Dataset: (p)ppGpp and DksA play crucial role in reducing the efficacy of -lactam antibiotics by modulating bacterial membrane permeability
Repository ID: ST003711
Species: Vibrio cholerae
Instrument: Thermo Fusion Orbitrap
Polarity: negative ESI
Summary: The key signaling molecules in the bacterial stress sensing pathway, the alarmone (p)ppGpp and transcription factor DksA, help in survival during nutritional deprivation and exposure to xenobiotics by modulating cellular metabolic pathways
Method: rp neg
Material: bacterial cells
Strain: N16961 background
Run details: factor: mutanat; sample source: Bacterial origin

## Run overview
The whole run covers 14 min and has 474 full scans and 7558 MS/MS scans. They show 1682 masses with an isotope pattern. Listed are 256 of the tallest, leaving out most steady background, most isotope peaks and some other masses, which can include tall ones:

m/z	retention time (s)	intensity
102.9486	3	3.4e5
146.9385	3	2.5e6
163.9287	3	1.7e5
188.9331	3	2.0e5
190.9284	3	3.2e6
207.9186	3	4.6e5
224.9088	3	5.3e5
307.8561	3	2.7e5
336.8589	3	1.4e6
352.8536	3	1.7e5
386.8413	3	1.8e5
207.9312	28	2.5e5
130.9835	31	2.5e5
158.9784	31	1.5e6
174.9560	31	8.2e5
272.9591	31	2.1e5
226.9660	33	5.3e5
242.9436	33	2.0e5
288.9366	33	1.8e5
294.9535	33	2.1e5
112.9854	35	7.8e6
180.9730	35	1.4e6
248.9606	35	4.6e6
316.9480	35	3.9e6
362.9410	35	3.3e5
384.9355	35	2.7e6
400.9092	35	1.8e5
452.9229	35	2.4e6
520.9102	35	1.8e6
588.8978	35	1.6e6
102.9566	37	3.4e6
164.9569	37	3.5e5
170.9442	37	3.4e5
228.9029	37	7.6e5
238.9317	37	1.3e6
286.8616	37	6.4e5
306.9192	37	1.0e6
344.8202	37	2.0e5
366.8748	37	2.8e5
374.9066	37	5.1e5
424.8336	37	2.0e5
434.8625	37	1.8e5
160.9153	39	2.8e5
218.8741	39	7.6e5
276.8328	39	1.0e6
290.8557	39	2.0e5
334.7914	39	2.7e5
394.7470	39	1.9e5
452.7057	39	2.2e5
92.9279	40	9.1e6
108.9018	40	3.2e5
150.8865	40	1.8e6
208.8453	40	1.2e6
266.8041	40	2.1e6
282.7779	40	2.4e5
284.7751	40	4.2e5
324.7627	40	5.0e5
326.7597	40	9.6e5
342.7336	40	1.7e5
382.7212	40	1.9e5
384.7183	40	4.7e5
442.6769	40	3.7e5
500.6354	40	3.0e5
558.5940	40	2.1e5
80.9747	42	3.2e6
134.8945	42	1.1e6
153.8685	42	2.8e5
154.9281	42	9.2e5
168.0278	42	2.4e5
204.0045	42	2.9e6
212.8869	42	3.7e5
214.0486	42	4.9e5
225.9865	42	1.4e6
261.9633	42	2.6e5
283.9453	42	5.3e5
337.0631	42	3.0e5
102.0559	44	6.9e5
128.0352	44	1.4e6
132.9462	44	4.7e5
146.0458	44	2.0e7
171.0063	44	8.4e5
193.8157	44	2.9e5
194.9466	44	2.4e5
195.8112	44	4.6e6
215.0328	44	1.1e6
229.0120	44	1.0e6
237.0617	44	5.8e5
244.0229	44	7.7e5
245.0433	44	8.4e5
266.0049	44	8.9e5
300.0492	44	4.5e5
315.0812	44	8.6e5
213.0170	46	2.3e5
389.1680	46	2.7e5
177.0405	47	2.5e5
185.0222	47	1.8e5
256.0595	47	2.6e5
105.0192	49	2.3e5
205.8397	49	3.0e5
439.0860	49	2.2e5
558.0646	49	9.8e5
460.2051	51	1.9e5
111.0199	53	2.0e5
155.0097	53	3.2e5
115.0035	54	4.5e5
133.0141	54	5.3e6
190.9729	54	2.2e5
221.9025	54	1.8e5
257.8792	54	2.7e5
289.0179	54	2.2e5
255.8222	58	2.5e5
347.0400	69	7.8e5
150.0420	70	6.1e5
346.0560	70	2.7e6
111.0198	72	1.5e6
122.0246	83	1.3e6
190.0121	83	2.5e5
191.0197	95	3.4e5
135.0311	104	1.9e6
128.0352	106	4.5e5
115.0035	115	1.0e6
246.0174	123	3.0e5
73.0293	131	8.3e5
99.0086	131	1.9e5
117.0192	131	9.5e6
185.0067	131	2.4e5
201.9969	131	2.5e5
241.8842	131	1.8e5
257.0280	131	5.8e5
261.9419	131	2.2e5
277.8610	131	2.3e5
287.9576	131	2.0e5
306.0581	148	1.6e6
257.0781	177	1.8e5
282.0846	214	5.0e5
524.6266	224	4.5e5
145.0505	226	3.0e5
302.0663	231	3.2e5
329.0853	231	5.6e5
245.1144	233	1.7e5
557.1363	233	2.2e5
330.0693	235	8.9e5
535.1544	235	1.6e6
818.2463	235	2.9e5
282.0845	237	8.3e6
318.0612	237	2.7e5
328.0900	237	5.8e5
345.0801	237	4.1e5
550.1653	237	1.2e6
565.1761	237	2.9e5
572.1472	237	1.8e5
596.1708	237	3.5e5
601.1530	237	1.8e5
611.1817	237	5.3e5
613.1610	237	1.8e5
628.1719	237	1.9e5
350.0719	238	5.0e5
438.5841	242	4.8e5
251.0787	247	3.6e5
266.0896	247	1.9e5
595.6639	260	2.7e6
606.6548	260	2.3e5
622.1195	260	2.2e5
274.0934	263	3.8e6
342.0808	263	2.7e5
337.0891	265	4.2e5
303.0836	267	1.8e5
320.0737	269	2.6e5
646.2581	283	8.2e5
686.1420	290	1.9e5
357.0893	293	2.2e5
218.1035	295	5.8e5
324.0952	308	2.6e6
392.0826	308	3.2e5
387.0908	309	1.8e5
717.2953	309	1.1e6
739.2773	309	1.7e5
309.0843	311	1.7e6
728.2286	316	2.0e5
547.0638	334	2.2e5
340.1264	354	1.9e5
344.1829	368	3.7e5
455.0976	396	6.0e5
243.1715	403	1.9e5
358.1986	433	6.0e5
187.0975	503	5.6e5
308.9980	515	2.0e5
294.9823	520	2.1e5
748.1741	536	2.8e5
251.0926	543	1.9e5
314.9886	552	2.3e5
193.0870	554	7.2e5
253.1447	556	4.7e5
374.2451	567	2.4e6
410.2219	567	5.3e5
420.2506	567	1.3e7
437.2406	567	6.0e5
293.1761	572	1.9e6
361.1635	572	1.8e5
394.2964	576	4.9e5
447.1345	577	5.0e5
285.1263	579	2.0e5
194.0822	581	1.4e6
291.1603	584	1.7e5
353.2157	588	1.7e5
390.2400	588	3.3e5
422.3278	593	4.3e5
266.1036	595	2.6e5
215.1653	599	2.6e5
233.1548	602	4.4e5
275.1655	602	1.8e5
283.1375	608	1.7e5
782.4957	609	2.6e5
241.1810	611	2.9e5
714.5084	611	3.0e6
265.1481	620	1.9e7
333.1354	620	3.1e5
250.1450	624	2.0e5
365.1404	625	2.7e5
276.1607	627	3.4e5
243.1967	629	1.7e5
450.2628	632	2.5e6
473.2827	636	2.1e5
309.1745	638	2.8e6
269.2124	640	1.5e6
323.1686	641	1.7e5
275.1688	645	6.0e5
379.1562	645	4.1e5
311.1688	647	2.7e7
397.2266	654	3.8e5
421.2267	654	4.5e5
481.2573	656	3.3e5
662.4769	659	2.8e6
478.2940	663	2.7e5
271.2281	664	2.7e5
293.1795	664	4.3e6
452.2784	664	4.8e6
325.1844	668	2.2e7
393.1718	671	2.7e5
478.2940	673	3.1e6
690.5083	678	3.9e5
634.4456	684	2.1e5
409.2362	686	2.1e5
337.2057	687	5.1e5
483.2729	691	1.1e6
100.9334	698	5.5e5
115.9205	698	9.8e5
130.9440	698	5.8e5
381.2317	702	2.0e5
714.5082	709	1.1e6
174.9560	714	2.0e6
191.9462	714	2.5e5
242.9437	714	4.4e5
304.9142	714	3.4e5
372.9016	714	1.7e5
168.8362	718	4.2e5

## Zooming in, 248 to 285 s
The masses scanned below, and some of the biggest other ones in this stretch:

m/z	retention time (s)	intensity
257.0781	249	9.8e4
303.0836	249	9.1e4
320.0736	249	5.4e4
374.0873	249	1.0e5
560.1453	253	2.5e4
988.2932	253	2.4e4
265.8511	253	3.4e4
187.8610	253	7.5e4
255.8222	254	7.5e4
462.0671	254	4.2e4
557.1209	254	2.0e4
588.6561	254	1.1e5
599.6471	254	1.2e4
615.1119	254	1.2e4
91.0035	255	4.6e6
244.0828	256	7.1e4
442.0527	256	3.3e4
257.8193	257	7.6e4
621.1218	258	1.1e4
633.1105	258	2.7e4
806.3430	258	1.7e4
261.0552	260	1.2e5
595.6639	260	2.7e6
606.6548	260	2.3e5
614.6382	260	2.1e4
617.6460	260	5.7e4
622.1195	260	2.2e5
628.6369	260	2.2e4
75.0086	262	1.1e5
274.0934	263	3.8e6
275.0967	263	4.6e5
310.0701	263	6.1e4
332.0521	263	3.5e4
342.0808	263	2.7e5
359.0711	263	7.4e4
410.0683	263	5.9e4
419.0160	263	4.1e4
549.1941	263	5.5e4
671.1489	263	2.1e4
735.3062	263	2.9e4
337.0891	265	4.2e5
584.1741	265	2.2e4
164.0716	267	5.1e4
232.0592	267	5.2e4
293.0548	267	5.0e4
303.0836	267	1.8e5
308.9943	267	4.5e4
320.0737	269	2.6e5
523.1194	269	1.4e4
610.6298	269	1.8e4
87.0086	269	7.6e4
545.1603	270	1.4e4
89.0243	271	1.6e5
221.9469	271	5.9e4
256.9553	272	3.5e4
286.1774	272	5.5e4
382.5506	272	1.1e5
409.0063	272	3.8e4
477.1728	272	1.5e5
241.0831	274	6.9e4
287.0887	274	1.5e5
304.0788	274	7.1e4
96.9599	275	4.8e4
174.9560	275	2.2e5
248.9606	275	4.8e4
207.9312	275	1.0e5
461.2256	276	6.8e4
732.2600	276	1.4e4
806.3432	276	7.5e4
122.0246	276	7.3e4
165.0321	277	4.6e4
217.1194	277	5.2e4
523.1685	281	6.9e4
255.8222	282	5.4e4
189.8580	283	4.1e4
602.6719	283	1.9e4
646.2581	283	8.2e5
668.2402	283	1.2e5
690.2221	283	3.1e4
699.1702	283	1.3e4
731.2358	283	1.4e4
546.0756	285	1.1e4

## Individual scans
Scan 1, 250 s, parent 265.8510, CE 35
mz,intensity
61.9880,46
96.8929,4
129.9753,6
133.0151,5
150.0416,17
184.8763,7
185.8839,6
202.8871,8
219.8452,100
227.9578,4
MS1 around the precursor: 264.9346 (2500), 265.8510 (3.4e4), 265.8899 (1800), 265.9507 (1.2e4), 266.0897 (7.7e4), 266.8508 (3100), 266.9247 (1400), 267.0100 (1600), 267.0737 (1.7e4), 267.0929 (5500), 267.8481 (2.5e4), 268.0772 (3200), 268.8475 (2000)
Reads as inorganic or metal-containing ion. This scan alone may not settle the call. The spectrum may be mixed.

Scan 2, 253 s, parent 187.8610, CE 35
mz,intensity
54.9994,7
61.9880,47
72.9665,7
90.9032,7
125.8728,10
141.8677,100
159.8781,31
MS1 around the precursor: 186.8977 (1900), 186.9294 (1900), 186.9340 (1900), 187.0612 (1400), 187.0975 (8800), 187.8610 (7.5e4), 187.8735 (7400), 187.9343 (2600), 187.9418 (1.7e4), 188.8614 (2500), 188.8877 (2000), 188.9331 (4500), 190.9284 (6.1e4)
Reads as inorganic or metal-containing ion. This scan alone may not settle the call.

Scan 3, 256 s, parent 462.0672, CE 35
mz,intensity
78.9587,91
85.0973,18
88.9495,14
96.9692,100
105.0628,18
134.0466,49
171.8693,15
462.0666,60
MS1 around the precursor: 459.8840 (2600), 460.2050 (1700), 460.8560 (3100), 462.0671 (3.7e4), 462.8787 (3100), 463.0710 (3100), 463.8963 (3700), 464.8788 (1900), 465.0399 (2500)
Likely N(6)-(1,2-dicarboxyethyl)-AMP, O=C(O)CC(Nc1ncnc2c1ncn2C1OC(COP(=O)(O)O)C(O)C1O)C(=O)O (C14H18N5O11P, [M-H]-). Likely class: Purine nucleotides.
Peaks: m/z 78.9587 O3P- metaphosphate; m/z 96.9692 H2O4P- dihydrogen phosphate; m/z 462.0666 precursor
Chance of each structure for C14H18N5O11P [M-H]-: N(6)-(1,2-dicarboxyethyl)-AMP, O=C(O)CC(Nc1ncnc2c1ncn2C1OC(COP(=O)(O)O)C(O)C1O)C(=O)O, p=88%; something else, p=12%

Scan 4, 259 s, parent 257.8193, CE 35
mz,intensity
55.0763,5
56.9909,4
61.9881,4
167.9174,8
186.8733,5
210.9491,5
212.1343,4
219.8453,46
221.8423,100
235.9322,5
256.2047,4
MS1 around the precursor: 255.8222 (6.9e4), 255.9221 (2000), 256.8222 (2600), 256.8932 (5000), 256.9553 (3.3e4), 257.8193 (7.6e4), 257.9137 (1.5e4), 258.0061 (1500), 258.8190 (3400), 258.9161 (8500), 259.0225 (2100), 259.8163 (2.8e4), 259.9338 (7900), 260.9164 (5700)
Reads as inorganic or metal-containing ion.

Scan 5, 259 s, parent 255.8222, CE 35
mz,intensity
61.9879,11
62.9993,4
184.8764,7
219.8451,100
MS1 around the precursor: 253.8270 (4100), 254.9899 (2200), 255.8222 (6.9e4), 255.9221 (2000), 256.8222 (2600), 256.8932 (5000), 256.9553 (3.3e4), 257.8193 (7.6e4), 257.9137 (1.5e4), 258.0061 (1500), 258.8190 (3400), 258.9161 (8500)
Reads as inorganic or metal-containing ion. This scan alone may not settle the call.

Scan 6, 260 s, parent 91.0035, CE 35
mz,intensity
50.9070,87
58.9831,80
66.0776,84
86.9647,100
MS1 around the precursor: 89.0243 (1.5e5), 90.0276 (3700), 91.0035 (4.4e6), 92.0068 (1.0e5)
Reads as inorganic or metal-containing ion.

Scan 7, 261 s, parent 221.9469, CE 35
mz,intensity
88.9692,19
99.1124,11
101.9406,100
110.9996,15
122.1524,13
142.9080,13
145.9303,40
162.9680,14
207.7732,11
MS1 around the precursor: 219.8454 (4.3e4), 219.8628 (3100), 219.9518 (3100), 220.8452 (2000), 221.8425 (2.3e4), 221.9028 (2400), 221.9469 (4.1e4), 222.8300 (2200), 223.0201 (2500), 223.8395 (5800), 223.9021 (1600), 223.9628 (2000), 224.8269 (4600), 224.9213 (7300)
Reads as metal adduct ion.

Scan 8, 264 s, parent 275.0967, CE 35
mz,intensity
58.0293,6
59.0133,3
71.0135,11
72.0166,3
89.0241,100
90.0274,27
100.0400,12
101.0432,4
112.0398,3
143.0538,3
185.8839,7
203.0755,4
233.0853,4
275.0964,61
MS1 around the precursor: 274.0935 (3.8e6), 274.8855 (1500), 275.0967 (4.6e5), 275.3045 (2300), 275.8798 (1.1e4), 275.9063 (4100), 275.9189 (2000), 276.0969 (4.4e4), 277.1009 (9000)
C11H16NO7-; most likely C11H17NO7 as [M-H]-. No structure assigned. The selected precursor is its M+1 isotope peak.

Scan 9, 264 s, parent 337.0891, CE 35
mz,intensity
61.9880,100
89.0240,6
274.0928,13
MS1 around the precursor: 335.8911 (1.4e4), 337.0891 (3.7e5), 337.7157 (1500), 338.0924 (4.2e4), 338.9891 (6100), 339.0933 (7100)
Ion formula probably C11H17N2O10-.
Peaks: m/z 89.0240 C3H5O3-

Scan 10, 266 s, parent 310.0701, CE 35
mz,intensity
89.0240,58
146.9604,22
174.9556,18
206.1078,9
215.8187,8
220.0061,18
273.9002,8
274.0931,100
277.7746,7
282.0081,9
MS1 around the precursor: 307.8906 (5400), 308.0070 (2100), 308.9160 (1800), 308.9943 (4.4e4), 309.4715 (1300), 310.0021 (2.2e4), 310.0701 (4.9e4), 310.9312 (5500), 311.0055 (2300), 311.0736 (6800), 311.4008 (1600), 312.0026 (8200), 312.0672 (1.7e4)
Ion formula probably C11H17ClNO7-.
Peaks: m/z 89.0240 C3H5O3-; m/z 274.0931 C11H16NO7- (HCl lost)
Chance of each structure for C11H17NO7 [M+Cl]-: CC(O)=NC1C2OCC(O2)C(O)C1OC(C)C(=O)O, p=45%; something else, p=55%

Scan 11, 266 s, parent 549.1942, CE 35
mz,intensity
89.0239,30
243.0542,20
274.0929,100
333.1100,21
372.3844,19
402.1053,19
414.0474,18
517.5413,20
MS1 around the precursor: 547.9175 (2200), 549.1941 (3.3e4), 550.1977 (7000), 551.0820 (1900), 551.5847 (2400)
Appears at about the same time as scan 10, and together they fit one molecule, C11H17NO7, as [M+Cl]- there and [2M-H]- here. So this ion is probably C22H33N2O14-.
Peaks: m/z 89.0239 C3H5O3-; m/z 243.0542 C13H9NO4-•; m/z 274.0929 C11H16NO7-; m/z 402.1053 C19H18N2O8-•

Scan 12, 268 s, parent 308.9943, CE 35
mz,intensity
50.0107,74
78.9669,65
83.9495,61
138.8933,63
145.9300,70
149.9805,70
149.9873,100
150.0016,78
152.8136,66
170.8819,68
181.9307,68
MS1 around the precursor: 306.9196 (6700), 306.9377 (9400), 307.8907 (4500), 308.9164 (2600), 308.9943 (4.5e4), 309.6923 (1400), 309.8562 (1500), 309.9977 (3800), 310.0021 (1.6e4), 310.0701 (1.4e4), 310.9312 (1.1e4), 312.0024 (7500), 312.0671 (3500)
Reads as inorganic or metal-containing ion.

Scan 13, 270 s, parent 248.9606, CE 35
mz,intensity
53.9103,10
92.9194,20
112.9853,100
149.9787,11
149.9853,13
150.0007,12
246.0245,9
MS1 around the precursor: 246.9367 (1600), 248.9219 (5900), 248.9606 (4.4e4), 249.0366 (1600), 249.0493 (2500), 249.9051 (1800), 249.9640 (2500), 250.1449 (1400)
Reads as inorganic or metal-containing ion.

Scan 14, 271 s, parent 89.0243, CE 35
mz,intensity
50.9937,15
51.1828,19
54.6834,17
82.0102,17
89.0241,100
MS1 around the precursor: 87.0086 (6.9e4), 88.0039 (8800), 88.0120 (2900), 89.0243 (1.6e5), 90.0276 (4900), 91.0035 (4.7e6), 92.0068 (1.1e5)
Ion formula probably C3H5O3-. Possibly formed in the source.

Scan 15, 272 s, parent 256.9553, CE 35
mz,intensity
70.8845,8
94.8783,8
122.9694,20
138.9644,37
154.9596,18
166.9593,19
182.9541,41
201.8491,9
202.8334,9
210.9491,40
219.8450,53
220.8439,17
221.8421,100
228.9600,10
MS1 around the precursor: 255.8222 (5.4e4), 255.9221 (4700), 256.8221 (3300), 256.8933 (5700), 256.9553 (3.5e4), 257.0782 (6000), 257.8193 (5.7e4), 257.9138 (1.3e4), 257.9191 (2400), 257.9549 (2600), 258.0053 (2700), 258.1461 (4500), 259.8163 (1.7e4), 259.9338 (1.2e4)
Reads as inorganic or metal-containing ion.

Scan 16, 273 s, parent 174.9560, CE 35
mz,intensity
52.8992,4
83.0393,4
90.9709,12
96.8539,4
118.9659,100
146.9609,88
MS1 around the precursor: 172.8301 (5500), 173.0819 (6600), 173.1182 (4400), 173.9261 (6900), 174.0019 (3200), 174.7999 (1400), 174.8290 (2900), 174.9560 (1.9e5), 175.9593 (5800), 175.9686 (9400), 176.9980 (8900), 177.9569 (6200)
Likely calcium adduct ion: CaC3H3O6-.

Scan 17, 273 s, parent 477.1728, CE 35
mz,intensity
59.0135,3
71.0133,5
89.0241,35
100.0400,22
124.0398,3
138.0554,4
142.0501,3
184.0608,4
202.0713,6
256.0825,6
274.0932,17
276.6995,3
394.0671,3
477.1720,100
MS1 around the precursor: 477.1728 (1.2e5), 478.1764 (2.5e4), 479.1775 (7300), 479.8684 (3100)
[M-H]- of C19H30N2O12; best candidate, uncertain: (NAG)(anNAM)-None, CC(=O)NC1C(OC2C3COC(O3)C(NC(C)=O)C2OC(C)C(=O)O)OC(CO)C(O)C1O.
Peaks: m/z 59.0135 C2H3O2-; m/z 71.0133 C3H3O2-; m/z 89.0241 C3H5O3-; m/z 100.0400 C4H6NO2-; m/z 124.0398 C6H6NO2-; m/z 138.0554 C7H8NO2-; m/z 142.0501 C6H8NO3-; m/z 184.0608 C8H10NO4-; m/z 202.0713 C8H12NO5-; m/z 256.0825 C11H14NO6-; m/z 274.0932 C11H16NO7-; m/z 477.1720 precursor
Chance of each structure for C19H30N2O12 [M-H]-: (NAG)(anNAM)-None, CC(=O)NC1C(OC2C3COC(O3)C(NC(C)=O)C2OC(C)C(=O)O)OC(CO)C(O)C1O, p=64%; something else, p=36%

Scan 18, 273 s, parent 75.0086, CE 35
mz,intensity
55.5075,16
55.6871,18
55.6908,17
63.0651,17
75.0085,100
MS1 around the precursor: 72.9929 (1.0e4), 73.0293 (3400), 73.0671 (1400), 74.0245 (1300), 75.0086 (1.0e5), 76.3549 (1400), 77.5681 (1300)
The ion is C2H3O3-. This scan alone may not settle the call.

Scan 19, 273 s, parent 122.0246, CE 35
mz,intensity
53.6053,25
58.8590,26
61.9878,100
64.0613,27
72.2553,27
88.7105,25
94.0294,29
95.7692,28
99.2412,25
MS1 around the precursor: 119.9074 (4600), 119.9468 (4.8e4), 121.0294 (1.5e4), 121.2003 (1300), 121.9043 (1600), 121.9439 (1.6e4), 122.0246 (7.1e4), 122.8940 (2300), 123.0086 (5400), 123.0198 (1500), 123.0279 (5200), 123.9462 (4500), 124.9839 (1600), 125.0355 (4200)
Ion formula probably C6H4NO2-. This scan alone may not settle the call. Much of the strong signal is not assigned to this ion.

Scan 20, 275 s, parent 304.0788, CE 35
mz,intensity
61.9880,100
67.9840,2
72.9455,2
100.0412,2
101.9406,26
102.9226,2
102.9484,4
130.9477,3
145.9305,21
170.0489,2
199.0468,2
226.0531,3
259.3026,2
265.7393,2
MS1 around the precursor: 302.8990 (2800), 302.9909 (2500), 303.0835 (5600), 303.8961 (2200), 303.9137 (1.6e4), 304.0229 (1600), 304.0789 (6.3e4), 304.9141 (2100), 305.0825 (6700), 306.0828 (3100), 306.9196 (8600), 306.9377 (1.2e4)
Formula candidates: C10H14N3O8- 0.57.

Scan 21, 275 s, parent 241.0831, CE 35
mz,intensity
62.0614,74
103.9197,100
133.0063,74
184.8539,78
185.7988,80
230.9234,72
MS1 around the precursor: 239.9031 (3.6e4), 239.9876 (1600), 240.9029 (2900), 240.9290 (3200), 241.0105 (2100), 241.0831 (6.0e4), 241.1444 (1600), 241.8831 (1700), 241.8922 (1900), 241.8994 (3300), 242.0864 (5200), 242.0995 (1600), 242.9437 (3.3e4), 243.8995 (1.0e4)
The ion is C10H13N2O5-. This ion alone may not settle the call. Much of the strong signal is not assigned to this ion.

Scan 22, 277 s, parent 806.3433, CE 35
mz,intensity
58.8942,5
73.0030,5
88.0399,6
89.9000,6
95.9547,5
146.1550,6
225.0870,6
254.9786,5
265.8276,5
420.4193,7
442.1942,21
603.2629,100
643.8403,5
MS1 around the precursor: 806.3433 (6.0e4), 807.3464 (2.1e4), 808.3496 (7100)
[M-H]- of C32H53N7O17; a weak lead is CC(=O)NC1C(O)OC(CO)C(O)C1OC(C)C(=O)NC(C)C(=O)NC(CCC(=O)NC(CCCC(N)C(=O)O)C(=O)NC(C)C(=O)NC(C)C(=O)O)C(=O)O or something close to it.
Peaks: m/z 88.0399 C3H6NO2-; m/z 146.1550 C8H20NO-; m/z 225.0870 C10H13N2O4-; m/z 442.1942 C18H28N5O8-; m/z 603.2629 C24H39N6O12-

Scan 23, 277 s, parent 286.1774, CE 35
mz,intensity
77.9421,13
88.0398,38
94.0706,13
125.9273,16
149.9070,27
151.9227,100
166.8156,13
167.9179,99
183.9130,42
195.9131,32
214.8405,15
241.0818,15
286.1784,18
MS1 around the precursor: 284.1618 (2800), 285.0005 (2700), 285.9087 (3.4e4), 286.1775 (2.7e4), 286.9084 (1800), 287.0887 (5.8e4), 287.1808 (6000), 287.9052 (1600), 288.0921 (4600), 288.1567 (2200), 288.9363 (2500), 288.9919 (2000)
Reads as inorganic or metal-containing ion. The spectrum may be mixed.

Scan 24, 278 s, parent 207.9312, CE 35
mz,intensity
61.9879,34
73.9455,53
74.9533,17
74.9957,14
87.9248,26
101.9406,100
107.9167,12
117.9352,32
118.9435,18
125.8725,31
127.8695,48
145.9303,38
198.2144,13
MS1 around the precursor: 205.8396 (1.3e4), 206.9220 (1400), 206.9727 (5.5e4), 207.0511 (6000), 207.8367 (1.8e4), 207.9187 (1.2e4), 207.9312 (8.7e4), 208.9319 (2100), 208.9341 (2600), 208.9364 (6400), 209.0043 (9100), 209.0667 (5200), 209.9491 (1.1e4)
Reads as inorganic or metal-containing ion.

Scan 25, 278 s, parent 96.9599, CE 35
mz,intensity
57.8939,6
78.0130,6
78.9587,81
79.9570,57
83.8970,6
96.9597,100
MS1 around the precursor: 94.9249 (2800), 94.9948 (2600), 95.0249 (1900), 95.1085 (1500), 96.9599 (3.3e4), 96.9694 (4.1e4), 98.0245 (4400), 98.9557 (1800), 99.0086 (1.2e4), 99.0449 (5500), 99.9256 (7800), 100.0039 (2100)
Reads as inorganic or metal-containing ion. The spectrum may be mixed.

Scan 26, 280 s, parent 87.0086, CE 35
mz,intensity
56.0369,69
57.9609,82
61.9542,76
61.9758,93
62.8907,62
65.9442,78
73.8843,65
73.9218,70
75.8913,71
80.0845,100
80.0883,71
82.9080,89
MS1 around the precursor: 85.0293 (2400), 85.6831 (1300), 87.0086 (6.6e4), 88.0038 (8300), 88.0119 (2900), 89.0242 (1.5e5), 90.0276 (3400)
Reads as inorganic or metal-containing ion.

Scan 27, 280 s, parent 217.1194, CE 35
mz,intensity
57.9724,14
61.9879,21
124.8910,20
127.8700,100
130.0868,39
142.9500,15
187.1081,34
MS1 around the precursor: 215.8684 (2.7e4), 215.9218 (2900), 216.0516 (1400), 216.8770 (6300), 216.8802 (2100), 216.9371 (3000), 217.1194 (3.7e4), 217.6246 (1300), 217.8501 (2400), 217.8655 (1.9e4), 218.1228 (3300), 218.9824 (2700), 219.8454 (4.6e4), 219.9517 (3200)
The ion is C9H17N2O4-. Much of the strong signal is not assigned to this ion.

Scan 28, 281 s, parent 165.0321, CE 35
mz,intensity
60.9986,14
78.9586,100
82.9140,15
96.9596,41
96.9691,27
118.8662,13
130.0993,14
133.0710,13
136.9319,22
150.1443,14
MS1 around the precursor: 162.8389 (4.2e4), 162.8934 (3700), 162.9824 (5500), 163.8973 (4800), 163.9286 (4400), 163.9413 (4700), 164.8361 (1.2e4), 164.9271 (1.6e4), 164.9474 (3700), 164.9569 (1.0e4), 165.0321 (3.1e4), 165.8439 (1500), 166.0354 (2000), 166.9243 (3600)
Ion formula probably C5H10O4P-. The call may need more than this one scan. Much of the strong signal is not assigned to this ion. The spectrum may be mixed.

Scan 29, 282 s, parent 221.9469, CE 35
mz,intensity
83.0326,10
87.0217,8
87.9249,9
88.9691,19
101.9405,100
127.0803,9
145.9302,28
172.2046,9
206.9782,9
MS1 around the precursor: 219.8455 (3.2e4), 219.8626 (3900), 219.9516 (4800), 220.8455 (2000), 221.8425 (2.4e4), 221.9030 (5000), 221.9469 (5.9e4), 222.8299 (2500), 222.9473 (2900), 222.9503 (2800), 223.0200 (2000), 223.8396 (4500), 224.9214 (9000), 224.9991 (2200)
Reads as metal adduct ion.

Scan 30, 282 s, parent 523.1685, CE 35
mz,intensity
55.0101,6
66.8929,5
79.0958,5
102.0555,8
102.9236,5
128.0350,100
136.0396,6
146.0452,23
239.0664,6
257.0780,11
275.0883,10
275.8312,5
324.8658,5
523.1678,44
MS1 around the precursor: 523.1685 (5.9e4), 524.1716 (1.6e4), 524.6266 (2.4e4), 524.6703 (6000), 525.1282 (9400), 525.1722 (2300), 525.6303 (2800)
C22H27N4O11-; most likely C22H28N4O11 as [M-H]-. No structure assigned.
Peaks: m/z 102.0555 C4H8NO2-; m/z 128.0350 C5H6NO3-; m/z 136.0396 C7H6NO2-; m/z 146.0452 C5H8NO4-; m/z 239.0664 C10H11N2O5-; m/z 257.0780 C10H13N2O6-; m/z 275.0883 C10H15N2O7-; m/z 523.1678 precursor
Chance of each structure for C22H28N4O11 [M-H]-: Nc1ccc(C(=O)NC(CCC(=O)NC(CCC(=O)NC(CCC(=O)O)C(=O)O)C(=O)O)C(=O)O)cc1, p=49%; Nc1ccc(C(=O)NC(CCC(=O)O)C(=O)NC(CCC(=O)O)C(=O)NC(CCC(=O)O)C(=O)O)cc1, p=3%; something else, p=48%

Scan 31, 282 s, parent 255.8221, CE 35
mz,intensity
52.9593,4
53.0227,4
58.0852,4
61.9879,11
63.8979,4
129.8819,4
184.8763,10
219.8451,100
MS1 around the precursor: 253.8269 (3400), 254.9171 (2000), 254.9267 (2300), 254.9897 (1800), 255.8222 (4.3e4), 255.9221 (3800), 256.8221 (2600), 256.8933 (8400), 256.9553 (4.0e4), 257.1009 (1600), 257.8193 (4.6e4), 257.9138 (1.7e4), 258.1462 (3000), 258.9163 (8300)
Reads as inorganic or metal-containing ion. This scan alone may not settle the call.

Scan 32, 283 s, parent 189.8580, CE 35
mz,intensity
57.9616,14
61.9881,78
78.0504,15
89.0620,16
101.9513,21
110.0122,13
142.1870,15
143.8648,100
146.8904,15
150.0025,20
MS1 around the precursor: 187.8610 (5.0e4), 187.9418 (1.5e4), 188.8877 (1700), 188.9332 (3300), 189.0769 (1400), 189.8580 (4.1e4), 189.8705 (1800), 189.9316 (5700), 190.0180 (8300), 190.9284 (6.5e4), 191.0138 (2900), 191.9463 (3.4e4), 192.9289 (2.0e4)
Reads as inorganic or metal-containing ion.

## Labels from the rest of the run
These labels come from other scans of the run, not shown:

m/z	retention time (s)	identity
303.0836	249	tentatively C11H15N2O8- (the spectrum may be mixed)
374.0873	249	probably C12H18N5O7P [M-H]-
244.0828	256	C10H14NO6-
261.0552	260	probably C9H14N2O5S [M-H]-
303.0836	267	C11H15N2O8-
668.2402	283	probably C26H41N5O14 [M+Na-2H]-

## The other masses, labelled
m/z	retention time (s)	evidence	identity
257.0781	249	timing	probably [M-H]- of the molecule that gives 303.0836 (tentatively C10H14N2O6)
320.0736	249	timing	probably [M+NO3]- of the molecule that gives 303.0836 (tentatively C10H14N2O6)
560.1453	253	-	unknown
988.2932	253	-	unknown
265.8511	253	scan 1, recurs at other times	probably an inorganic or metal-containing ion (perhaps background, or a peak's tail)
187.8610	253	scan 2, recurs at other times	probably an inorganic or metal-containing ion (perhaps background, or a peak's tail)
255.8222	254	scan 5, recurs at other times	probably an inorganic or metal-containing ion (perhaps background, or a peak's tail)
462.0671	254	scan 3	likely N(6)-(1,2-dicarboxyethyl)-AMP, C14H18N5O11P [M-H]-
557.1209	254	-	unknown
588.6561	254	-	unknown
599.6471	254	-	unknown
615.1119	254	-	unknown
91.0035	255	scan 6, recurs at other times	probably an inorganic or metal-containing ion (perhaps background, or a peak's tail)
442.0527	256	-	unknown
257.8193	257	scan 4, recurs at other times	probably an inorganic or metal-containing ion (perhaps background, or a peak's tail)
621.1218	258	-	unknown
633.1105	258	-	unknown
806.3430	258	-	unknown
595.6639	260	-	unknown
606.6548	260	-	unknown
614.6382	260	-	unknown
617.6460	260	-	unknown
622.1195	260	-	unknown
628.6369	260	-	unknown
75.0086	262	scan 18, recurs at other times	probably C2H3O3- (perhaps background, or a peak's tail)
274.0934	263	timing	probably [M-H]- of the molecule that gives 310.0701 (tentatively C11H17NO7)
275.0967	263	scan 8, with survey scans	probably an isotope peak of 274.0934
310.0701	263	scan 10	tentatively C11H17ClNO7-, which with 274.0934, 342.0808 and 549.1941 fits [M+Cl]- of C11H17NO7
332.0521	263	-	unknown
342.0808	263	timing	probably [M-H+HCOONa]- of the molecule that gives 310.0701 (tentatively C11H17NO7)
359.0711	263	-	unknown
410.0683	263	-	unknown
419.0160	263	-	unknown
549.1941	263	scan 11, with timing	probably [2M-H]- of the molecule that gives 310.0701 (tentatively C11H17NO7)
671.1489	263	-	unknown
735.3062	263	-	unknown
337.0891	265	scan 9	tentatively C11H17N2O10-
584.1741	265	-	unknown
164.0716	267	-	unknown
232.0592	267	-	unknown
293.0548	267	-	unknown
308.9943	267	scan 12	probably an inorganic or metal-containing ion
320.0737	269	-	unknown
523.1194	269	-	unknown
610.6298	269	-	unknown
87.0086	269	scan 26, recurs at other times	probably an inorganic or metal-containing ion (perhaps background, or a peak's tail)
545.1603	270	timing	probably [M-H+HCOONa]- of the molecule that gives 477.1728 (tentatively (NAG)(anNAM)-None)
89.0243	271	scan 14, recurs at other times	tentatively C3H5O3- (perhaps background, or a peak's tail)
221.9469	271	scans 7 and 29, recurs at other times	probably a metal adduct ion (perhaps background, or a peak's tail)
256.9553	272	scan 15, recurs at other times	probably an inorganic or metal-containing ion (perhaps background, or a peak's tail)
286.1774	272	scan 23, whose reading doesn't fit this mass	unknown
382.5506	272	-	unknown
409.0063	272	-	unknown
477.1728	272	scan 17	tentatively (NAG)(anNAM)-None, C19H30N2O12 [M-H]-
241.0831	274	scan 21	probably C10H13N2O5- (the spectrum may be mixed), which with 287.0887 and 304.0788 fits [M-H]- of C10H14N2O5
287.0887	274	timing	probably [M+HCOO]- of the molecule that gives 241.0831 (C10H14N2O5)
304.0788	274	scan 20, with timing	probably [M+NO3]- of the molecule that gives 241.0831 (C10H14N2O5)
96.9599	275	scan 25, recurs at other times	probably an inorganic or metal-containing ion (perhaps background, or a peak's tail)
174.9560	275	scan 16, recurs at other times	probably a calcium adduct ion (perhaps background, or a peak's tail)
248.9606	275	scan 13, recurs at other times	probably an inorganic or metal-containing ion (perhaps background, or a peak's tail)
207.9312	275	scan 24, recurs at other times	probably an inorganic or metal-containing ion (perhaps background, or a peak's tail)
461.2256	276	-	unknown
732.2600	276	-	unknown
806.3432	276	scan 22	tentatively CC(=O)NC1C(O)OC(CO)C(O)C1OC(C)C(=O)NC(C)C(=O)NC(CCC(=O)NC(CCCC(N)C(=O)O)C(=O)NC(C)C(=O)NC(C)C(=O)O)C(=O)O or an isomer, C32H53N7O17 [M-H]-
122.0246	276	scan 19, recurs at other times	tentatively C6H4NO2- (the spectrum may be mixed) (perhaps background, or a peak's tail)
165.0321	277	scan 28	tentatively C5H10O4P- (the spectrum may be mixed)
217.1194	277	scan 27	probably C9H17N2O4- (the spectrum may be mixed)
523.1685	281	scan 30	probably C22H28N4O11 [M-H]-
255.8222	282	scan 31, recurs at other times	probably an inorganic or metal-containing ion (perhaps background, or a peak's tail)
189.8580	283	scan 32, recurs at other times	probably an inorganic or metal-containing ion (perhaps background, or a peak's tail)
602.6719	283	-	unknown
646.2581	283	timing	probably [M-H]- of the molecule that gives 668.2402 (C26H41N5O14)
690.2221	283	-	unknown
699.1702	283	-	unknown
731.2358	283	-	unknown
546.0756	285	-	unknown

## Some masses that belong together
- At 249 s, 3 masses probably come from one molecule, C10H14N2O6: 303.0836 [M+HCOO]-, 257.0781 [M-H]- and 320.0736 [M+NO3]-.
- At 263 s, 4 masses probably come from one molecule, C11H17NO7: 310.0701 [M+Cl]-, 274.0934 [M-H]-, 342.0808 [M-H+HCOONa]- and 549.1941 [2M-H]-.
- At 272 s, 2 masses probably come from one molecule, tentatively (NAG)(anNAM)-None (C19H30N2O12): 477.1728 [M-H]- and 545.1603 [M-H+HCOONa]-.
- At 274 s, 3 masses probably come from one molecule, C10H14N2O5: 241.0831 [M-H]-, 287.0887 [M+HCOO]- and 304.0788 [M+NO3]-.
- At 283 s, 2 masses probably come from one molecule, C26H41N5O14: 668.2402 [M+Na-2H]- and 646.2581 [M-H]-.